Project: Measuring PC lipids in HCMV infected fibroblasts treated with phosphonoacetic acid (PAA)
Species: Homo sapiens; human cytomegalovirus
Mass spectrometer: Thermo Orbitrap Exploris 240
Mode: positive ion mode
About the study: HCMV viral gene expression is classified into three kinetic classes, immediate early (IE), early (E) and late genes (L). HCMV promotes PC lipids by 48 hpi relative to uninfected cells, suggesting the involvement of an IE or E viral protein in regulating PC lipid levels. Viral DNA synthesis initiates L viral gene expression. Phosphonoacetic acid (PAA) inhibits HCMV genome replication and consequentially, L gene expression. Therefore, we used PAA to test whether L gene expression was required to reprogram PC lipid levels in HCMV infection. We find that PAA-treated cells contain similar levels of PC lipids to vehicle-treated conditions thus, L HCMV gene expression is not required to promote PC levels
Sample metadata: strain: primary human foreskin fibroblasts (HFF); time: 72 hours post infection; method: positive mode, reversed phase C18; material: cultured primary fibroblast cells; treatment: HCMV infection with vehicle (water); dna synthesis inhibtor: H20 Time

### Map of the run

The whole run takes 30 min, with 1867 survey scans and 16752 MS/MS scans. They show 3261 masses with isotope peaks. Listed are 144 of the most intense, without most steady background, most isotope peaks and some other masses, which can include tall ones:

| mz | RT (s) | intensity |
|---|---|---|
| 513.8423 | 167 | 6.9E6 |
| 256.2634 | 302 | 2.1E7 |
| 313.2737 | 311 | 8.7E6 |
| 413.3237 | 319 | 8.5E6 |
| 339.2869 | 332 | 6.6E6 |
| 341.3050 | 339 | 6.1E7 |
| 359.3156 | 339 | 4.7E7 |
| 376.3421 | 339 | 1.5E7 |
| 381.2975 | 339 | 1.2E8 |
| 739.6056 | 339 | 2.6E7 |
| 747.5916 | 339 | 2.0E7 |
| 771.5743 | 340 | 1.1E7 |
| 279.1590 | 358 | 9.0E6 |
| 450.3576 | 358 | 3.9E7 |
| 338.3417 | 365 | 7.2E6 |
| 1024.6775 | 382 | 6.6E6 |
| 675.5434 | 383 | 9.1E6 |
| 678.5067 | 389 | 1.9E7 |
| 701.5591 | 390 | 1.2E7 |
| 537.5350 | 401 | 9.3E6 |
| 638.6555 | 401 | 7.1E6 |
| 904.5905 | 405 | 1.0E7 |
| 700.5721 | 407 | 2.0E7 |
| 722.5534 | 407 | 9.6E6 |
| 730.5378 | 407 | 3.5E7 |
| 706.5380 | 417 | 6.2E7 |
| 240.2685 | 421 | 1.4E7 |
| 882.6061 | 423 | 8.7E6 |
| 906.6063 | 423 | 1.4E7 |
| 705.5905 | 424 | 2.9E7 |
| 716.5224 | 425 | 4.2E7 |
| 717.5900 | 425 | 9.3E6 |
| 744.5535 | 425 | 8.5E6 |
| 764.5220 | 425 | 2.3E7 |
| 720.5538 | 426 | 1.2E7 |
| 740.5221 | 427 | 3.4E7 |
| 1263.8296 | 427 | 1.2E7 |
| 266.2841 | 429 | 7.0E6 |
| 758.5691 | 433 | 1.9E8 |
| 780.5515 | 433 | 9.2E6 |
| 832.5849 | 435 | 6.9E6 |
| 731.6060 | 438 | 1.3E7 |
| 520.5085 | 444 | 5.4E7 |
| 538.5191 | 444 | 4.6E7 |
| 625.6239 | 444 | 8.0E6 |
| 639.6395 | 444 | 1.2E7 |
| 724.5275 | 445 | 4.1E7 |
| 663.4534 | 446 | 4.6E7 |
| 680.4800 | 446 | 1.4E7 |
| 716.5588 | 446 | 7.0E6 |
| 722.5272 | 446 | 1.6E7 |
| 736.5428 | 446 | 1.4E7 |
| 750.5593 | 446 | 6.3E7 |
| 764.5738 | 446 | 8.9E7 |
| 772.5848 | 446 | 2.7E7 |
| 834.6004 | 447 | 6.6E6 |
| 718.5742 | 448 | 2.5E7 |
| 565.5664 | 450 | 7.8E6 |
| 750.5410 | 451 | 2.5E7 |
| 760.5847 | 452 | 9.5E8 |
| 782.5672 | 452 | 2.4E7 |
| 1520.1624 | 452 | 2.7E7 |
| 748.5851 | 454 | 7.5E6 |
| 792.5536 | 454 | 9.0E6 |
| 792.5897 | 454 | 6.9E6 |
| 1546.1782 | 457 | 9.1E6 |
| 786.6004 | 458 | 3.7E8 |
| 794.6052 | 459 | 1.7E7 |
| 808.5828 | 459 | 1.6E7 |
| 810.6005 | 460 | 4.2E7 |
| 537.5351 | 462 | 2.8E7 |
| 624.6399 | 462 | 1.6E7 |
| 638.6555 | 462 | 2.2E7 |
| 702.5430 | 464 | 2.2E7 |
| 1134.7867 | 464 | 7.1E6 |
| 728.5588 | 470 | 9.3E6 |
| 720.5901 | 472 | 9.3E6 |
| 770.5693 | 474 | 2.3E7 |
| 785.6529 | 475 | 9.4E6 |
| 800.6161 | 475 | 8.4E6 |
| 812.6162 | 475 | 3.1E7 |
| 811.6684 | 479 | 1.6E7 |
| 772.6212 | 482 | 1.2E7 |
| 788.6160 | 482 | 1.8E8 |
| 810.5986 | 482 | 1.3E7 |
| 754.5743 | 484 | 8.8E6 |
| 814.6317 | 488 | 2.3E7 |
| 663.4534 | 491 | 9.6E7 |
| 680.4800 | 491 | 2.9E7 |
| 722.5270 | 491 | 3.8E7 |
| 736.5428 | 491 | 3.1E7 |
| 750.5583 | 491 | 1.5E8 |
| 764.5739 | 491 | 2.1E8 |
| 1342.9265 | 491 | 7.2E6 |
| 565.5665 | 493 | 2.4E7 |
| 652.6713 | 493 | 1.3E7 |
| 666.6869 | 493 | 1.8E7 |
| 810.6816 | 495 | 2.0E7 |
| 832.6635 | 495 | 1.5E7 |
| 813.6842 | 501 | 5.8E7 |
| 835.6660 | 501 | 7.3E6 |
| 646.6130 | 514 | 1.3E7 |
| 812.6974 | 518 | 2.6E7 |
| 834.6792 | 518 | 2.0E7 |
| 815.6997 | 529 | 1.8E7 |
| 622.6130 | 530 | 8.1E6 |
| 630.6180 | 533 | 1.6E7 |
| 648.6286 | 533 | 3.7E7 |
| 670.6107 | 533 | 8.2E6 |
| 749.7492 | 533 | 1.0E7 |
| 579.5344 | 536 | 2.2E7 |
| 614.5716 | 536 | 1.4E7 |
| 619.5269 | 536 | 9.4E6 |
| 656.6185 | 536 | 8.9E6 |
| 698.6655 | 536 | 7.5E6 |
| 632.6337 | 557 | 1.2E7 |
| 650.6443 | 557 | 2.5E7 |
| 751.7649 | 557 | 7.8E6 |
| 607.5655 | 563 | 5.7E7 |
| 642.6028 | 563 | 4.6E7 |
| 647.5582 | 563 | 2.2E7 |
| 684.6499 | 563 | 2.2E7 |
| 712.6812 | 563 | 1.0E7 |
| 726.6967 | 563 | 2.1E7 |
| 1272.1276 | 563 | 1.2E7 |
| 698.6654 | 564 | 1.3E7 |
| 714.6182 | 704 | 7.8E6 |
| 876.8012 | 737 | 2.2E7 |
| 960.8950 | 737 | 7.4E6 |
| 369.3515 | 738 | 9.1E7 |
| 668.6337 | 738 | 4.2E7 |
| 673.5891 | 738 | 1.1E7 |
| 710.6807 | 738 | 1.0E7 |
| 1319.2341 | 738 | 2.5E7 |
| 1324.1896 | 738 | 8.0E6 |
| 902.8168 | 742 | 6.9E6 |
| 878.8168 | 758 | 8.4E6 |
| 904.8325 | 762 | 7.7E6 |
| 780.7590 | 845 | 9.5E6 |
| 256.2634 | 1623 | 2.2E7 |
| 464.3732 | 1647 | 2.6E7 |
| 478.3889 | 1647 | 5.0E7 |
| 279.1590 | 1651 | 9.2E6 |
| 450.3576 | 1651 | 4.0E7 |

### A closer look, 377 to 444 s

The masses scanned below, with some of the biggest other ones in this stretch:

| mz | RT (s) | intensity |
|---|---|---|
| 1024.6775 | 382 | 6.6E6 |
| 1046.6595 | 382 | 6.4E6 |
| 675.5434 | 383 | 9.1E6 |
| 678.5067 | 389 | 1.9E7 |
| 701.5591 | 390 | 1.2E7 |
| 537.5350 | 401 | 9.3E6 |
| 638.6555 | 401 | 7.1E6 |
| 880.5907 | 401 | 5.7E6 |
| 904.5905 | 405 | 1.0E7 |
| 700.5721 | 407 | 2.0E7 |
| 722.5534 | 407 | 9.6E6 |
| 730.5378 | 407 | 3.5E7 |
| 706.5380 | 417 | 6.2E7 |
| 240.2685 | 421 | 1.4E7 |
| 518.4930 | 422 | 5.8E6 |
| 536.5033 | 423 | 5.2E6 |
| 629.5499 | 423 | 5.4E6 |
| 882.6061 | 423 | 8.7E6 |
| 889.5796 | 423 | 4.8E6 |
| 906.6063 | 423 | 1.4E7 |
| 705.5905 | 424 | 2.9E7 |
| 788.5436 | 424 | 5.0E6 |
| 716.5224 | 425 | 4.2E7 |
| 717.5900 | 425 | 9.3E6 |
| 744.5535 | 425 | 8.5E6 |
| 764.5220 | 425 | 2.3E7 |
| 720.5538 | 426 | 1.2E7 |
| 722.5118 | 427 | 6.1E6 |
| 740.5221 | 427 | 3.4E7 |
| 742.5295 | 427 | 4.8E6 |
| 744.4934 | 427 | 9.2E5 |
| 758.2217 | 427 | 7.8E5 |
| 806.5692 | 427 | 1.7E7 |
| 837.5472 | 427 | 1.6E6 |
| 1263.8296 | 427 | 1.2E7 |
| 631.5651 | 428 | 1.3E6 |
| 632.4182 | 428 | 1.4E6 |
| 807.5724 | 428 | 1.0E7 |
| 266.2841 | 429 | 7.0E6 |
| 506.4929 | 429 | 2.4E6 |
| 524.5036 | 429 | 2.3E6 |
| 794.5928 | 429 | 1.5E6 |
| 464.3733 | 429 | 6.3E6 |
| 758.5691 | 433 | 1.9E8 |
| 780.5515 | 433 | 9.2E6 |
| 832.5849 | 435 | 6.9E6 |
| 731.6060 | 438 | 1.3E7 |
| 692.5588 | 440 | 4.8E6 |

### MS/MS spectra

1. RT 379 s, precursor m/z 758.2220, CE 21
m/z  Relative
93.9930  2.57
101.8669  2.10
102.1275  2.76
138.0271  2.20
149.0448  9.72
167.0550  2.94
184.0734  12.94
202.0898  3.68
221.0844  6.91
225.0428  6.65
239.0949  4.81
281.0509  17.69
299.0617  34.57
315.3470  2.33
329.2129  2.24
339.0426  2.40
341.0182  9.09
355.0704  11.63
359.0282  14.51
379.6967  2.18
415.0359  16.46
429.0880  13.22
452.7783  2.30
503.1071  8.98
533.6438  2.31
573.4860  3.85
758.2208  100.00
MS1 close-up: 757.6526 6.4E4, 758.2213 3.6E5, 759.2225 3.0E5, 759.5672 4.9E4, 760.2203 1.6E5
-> No formula scored well. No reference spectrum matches.

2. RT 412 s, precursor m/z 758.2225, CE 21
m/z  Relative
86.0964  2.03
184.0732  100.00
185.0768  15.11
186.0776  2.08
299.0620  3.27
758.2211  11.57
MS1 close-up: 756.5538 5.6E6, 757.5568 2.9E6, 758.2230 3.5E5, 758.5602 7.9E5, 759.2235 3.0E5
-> Likely siloxane background ion. This scan alone may not settle the call. The spectrum may be mixed.

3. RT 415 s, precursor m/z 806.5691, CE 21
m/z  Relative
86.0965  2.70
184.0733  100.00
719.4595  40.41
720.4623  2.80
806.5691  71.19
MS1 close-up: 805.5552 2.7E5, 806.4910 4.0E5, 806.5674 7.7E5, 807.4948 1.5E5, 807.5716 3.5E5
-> [M+H]+ of PC 38:6, C46H80NO8P (rule-based lipid annotation).

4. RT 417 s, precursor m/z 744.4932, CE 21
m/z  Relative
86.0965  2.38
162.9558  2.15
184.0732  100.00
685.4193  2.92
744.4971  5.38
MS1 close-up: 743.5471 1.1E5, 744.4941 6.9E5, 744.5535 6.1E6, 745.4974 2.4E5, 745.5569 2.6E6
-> Ion formula probably C41H72NNaO7P+. This ion alone may not settle the call. The spectrum may be mixed.

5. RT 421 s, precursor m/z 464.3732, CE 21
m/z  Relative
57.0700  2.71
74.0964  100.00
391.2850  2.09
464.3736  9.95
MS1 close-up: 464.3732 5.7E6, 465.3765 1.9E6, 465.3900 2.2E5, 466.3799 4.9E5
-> Ion formula probably C28H50NO4+.

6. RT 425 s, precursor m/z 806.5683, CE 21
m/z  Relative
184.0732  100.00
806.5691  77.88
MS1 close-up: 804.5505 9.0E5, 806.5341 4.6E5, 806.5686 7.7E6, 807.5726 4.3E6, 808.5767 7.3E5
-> Lipid PC 38:6 (C46H80NO8P, [M+H]+); chains and positions are not fixed.

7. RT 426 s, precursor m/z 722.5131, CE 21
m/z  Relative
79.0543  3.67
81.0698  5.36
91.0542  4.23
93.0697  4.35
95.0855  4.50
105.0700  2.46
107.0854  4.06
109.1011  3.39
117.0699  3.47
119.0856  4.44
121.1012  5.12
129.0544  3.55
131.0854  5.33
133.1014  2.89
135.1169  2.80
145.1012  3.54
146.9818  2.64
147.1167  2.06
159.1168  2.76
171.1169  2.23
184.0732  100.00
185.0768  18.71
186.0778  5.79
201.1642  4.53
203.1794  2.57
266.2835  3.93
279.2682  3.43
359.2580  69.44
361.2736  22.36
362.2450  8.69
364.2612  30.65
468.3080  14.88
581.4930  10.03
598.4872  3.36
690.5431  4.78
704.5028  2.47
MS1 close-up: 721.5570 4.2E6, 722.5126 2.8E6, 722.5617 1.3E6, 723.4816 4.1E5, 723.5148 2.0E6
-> Fragment formulas: 364.2612 C18H39NO4P+, 359.2580 C23H35O3+, 184.0732 C5H15NO4P+. Composition C41H73NO7P+; not identified further.

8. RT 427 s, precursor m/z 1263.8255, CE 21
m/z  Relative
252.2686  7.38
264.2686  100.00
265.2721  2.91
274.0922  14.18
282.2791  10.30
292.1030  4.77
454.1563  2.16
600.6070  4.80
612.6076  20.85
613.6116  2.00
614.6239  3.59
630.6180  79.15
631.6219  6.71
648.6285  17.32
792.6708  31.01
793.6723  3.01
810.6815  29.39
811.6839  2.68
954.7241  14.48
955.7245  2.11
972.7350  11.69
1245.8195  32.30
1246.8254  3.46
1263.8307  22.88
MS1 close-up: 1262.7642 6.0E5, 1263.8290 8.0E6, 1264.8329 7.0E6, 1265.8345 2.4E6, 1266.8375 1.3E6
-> Peaks explained: 1245.8195 C65H117N2O20+, 264.2686 C18H34N+. Likely formula C65H118N2O21 ([M+H]+, ion C65H119N2O21+).
Structure candidates for C65H118N2O21 [M+H]+, most likely first: GM3 d18:1/24:1, CCCCCCCCC=CCCCCCCCCCCCCCC(=O)NC(COC1OC(CO)C(OC2OC(CO)C(O)C(OC3(C(=O)O)CC(O)C(NC(C)=O)C(C(O)C(O)CO)O3)C2O)C(O)C1O)C(O)C=CCCCCCCCCCCCCC, p=51%; not listed, p=49%

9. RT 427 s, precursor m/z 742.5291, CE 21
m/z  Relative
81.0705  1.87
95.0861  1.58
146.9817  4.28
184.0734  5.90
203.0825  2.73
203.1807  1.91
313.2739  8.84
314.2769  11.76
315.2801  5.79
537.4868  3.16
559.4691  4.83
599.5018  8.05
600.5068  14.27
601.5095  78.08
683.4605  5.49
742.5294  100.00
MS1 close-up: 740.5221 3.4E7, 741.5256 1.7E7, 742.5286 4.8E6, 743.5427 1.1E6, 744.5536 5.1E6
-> Neutral losses: C2H8NO4P to 601.5095. Ion formula probably C41H75NO8P+. What was isolated is the M+2 isotope of that ion.

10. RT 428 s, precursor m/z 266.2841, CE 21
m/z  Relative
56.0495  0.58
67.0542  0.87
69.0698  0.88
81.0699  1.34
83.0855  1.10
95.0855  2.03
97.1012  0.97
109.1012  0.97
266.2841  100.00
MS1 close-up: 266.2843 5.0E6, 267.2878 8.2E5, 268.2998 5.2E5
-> Fragments: 109.1012 C8H13+, 97.1012 C7H13+, 95.0855 C7H11+, 83.0855 C6H11+, 81.0699 C6H9+, 69.0698 C5H9+. Composition C18H36N+; not identified further.

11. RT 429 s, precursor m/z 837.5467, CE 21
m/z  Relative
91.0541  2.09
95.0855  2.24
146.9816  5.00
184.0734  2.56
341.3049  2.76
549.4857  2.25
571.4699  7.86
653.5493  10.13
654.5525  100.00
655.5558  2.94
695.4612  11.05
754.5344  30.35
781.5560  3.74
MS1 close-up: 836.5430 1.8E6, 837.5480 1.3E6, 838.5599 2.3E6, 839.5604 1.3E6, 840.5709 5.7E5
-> Composition C46H79NO10P+; not identified further. What was isolated is the M+1 isotope of that ion.

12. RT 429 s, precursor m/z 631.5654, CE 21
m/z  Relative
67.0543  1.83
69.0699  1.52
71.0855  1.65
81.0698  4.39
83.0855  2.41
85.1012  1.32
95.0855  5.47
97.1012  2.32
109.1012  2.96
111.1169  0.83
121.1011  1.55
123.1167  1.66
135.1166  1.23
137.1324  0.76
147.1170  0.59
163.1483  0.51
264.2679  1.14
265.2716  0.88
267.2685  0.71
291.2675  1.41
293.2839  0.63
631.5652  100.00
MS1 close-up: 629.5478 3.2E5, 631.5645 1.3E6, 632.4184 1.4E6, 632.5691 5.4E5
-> Assigned product ions: 109.1012 C8H13+, 95.0855 C7H11+, 83.0855 C6H11+, 81.0698 C6H9+. Composition C41H75O4+; not identified further. Class: Glycerolipids.

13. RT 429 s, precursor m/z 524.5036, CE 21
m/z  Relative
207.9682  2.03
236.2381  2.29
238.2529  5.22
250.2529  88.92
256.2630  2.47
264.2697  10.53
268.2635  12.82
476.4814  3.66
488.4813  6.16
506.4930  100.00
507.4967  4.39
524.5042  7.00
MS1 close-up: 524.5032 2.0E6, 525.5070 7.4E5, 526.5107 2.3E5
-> Neutral losses: H2O to 506.4930. Fragments: 506.4930 C33H64NO2+, 488.4813 C33H62NO+, 268.2635 C17H34NO+, 250.2529 C17H32N+, 238.2529 C16H32N+. Tentatively the lipid Cer 33:1;O2 (C33H65NO3, [M+H]+).

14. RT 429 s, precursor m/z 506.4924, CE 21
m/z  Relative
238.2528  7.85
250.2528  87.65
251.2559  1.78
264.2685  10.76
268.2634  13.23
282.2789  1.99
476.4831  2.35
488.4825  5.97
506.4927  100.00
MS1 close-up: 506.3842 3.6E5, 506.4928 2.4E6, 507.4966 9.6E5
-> Appears at about the same time as scan 13, and together they fit one molecule, C33H65NO3, as [M+H]+ there and [M+H-H2O]+ here. So this ion is probably C33H64NO2+.

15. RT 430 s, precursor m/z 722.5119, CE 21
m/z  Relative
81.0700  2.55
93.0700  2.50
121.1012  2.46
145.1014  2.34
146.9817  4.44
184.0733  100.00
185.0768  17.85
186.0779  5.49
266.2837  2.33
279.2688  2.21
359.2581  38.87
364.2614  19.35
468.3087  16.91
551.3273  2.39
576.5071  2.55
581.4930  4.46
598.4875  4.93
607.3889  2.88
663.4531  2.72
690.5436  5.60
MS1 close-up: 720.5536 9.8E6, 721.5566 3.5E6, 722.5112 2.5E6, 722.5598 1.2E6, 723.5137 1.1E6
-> Assigned ions: 364.2614 C18H39NO4P+, 359.2581 C23H35O3+, 184.0733 C5H15NO4P+. Composition C41H73NO7P+; not identified further.

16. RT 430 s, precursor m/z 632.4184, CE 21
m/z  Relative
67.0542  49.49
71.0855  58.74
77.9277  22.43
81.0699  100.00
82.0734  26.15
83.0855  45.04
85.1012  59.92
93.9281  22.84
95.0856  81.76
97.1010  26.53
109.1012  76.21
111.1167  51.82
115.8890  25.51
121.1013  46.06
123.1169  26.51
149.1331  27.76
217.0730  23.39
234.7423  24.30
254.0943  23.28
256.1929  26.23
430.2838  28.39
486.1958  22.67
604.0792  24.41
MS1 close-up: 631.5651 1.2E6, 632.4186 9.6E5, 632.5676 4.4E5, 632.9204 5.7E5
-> No formula scored well. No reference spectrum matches. The spectrum may be mixed.

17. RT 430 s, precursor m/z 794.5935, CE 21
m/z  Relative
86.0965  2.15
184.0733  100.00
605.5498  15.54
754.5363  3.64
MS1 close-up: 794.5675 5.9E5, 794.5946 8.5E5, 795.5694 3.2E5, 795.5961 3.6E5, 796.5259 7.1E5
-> Fragment formulas: 605.5498 C39H73O4+, 184.0733 C5H15NO4P+. Ion formula probably C42H85NO10P+.

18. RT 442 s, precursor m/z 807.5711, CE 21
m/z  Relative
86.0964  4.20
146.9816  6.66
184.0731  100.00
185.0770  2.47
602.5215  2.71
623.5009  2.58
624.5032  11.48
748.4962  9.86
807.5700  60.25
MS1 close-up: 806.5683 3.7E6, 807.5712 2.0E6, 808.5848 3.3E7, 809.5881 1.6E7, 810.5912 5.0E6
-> Ion formula probably C44H82NNaO8P+. Class: Glycerophospholipids. What was isolated is the M+1 isotope of that ion.

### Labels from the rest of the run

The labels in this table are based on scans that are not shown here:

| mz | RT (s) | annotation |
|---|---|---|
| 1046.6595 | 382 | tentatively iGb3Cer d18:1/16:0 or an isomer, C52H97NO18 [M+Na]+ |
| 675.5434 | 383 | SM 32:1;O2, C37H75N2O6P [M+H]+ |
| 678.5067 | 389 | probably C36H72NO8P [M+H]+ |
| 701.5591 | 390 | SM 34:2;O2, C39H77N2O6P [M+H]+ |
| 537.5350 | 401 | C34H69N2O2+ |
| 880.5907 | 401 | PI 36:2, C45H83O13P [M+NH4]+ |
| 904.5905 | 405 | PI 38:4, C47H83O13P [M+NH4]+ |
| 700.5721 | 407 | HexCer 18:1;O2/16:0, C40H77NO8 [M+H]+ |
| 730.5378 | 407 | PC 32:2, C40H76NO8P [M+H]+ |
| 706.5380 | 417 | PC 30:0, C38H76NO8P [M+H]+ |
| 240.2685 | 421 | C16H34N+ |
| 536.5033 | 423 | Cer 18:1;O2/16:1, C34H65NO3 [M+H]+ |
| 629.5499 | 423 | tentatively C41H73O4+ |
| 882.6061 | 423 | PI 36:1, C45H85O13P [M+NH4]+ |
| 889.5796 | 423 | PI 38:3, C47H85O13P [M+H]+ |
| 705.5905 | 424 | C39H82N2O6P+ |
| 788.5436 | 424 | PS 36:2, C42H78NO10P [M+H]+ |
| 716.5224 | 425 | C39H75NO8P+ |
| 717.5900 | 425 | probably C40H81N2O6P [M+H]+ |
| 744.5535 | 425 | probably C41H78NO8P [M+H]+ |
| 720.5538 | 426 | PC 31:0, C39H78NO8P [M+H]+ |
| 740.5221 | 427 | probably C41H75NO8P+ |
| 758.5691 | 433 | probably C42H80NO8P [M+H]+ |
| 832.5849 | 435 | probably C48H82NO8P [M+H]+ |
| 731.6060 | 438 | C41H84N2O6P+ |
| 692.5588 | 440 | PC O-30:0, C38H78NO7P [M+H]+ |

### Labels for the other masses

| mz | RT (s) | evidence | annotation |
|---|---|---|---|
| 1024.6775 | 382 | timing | probably [M+H]+ of the molecule that gives 1046.6595 (tentatively iGb3Cer d18:1/16:0 or an isomer) |
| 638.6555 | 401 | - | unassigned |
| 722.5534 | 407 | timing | probably [M+Na]+ of the molecule that gives 700.5721 (HexCer 18:1;O2/16:0) |
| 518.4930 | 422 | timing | probably [M+H-H2O]+ of the molecule that gives 536.5033 (Cer 18:1;O2/16:1) |
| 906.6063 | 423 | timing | probably [M+NH4]+ of the molecule that gives 889.5796 (PI 38:3) |
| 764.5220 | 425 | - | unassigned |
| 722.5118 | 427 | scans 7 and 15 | C41H73NO7P+ |
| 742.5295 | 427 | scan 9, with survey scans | probably an isotope peak of 740.5221 |
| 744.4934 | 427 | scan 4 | tentatively C41H72NNaO7P+ (the spectrum may be mixed) |
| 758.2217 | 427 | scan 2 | probably a siloxane background ion |
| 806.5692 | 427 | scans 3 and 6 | PC 38:6, C46H80NO8P [M+H]+ |
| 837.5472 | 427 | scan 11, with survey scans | probably an isotope peak of 836.5436 |
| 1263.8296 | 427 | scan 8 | probably C65H118N2O21 [M+H]+ |
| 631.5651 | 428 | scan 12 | C41H75O4+ |
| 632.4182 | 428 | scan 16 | unassigned |
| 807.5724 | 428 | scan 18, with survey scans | probably an isotope peak of 806.5692 |
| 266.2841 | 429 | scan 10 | C18H36N+ |
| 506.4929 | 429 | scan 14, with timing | probably [M+H-H2O]+ of the molecule that gives 524.5036 (tentatively Cer 33:1;O2) |
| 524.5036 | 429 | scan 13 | tentatively Cer 33:1;O2, C33H65NO3 [M+H]+ |
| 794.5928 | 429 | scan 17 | tentatively C42H85NO10P+ |
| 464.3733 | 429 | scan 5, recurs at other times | tentatively C28H50NO4+ (perhaps background, or a peak's tail) |
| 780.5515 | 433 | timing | probably [M+Na]+ of the molecule that gives 758.5691 (C42H80NO8P) |

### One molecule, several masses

- At 382 s, 2 masses probably come from one molecule, tentatively iGb3Cer d18:1/16:0 or an isomer (C52H97NO18): 1046.6595 [M+Na]+ and 1024.6775 [M+H]+.
- At 407 s, 2 masses probably come from one molecule, HexCer 18:1;O2/16:0 (C40H77NO8): 700.5721 [M+H]+ and 722.5534 [M+Na]+.
- At 423 s, 2 masses probably come from one molecule, Cer 18:1;O2/16:1 (C34H65NO3): 536.5033 [M+H]+ and 518.4930 [M+H-H2O]+.
- At 423 s, 2 masses probably come from one molecule, PI 38:3 (C47H85O13P): 889.5796 [M+H]+ and 906.6063 [M+NH4]+.
- At 429 s, 2 masses probably come from one molecule, tentatively Cer 33:1;O2 (C33H65NO3): 524.5036 [M+H]+ and 506.4929 [M+H-H2O]+.
- At 433 s, 2 masses probably come from one molecule, C42H80NO8P: 758.5691 [M+H]+ and 780.5515 [M+Na]+.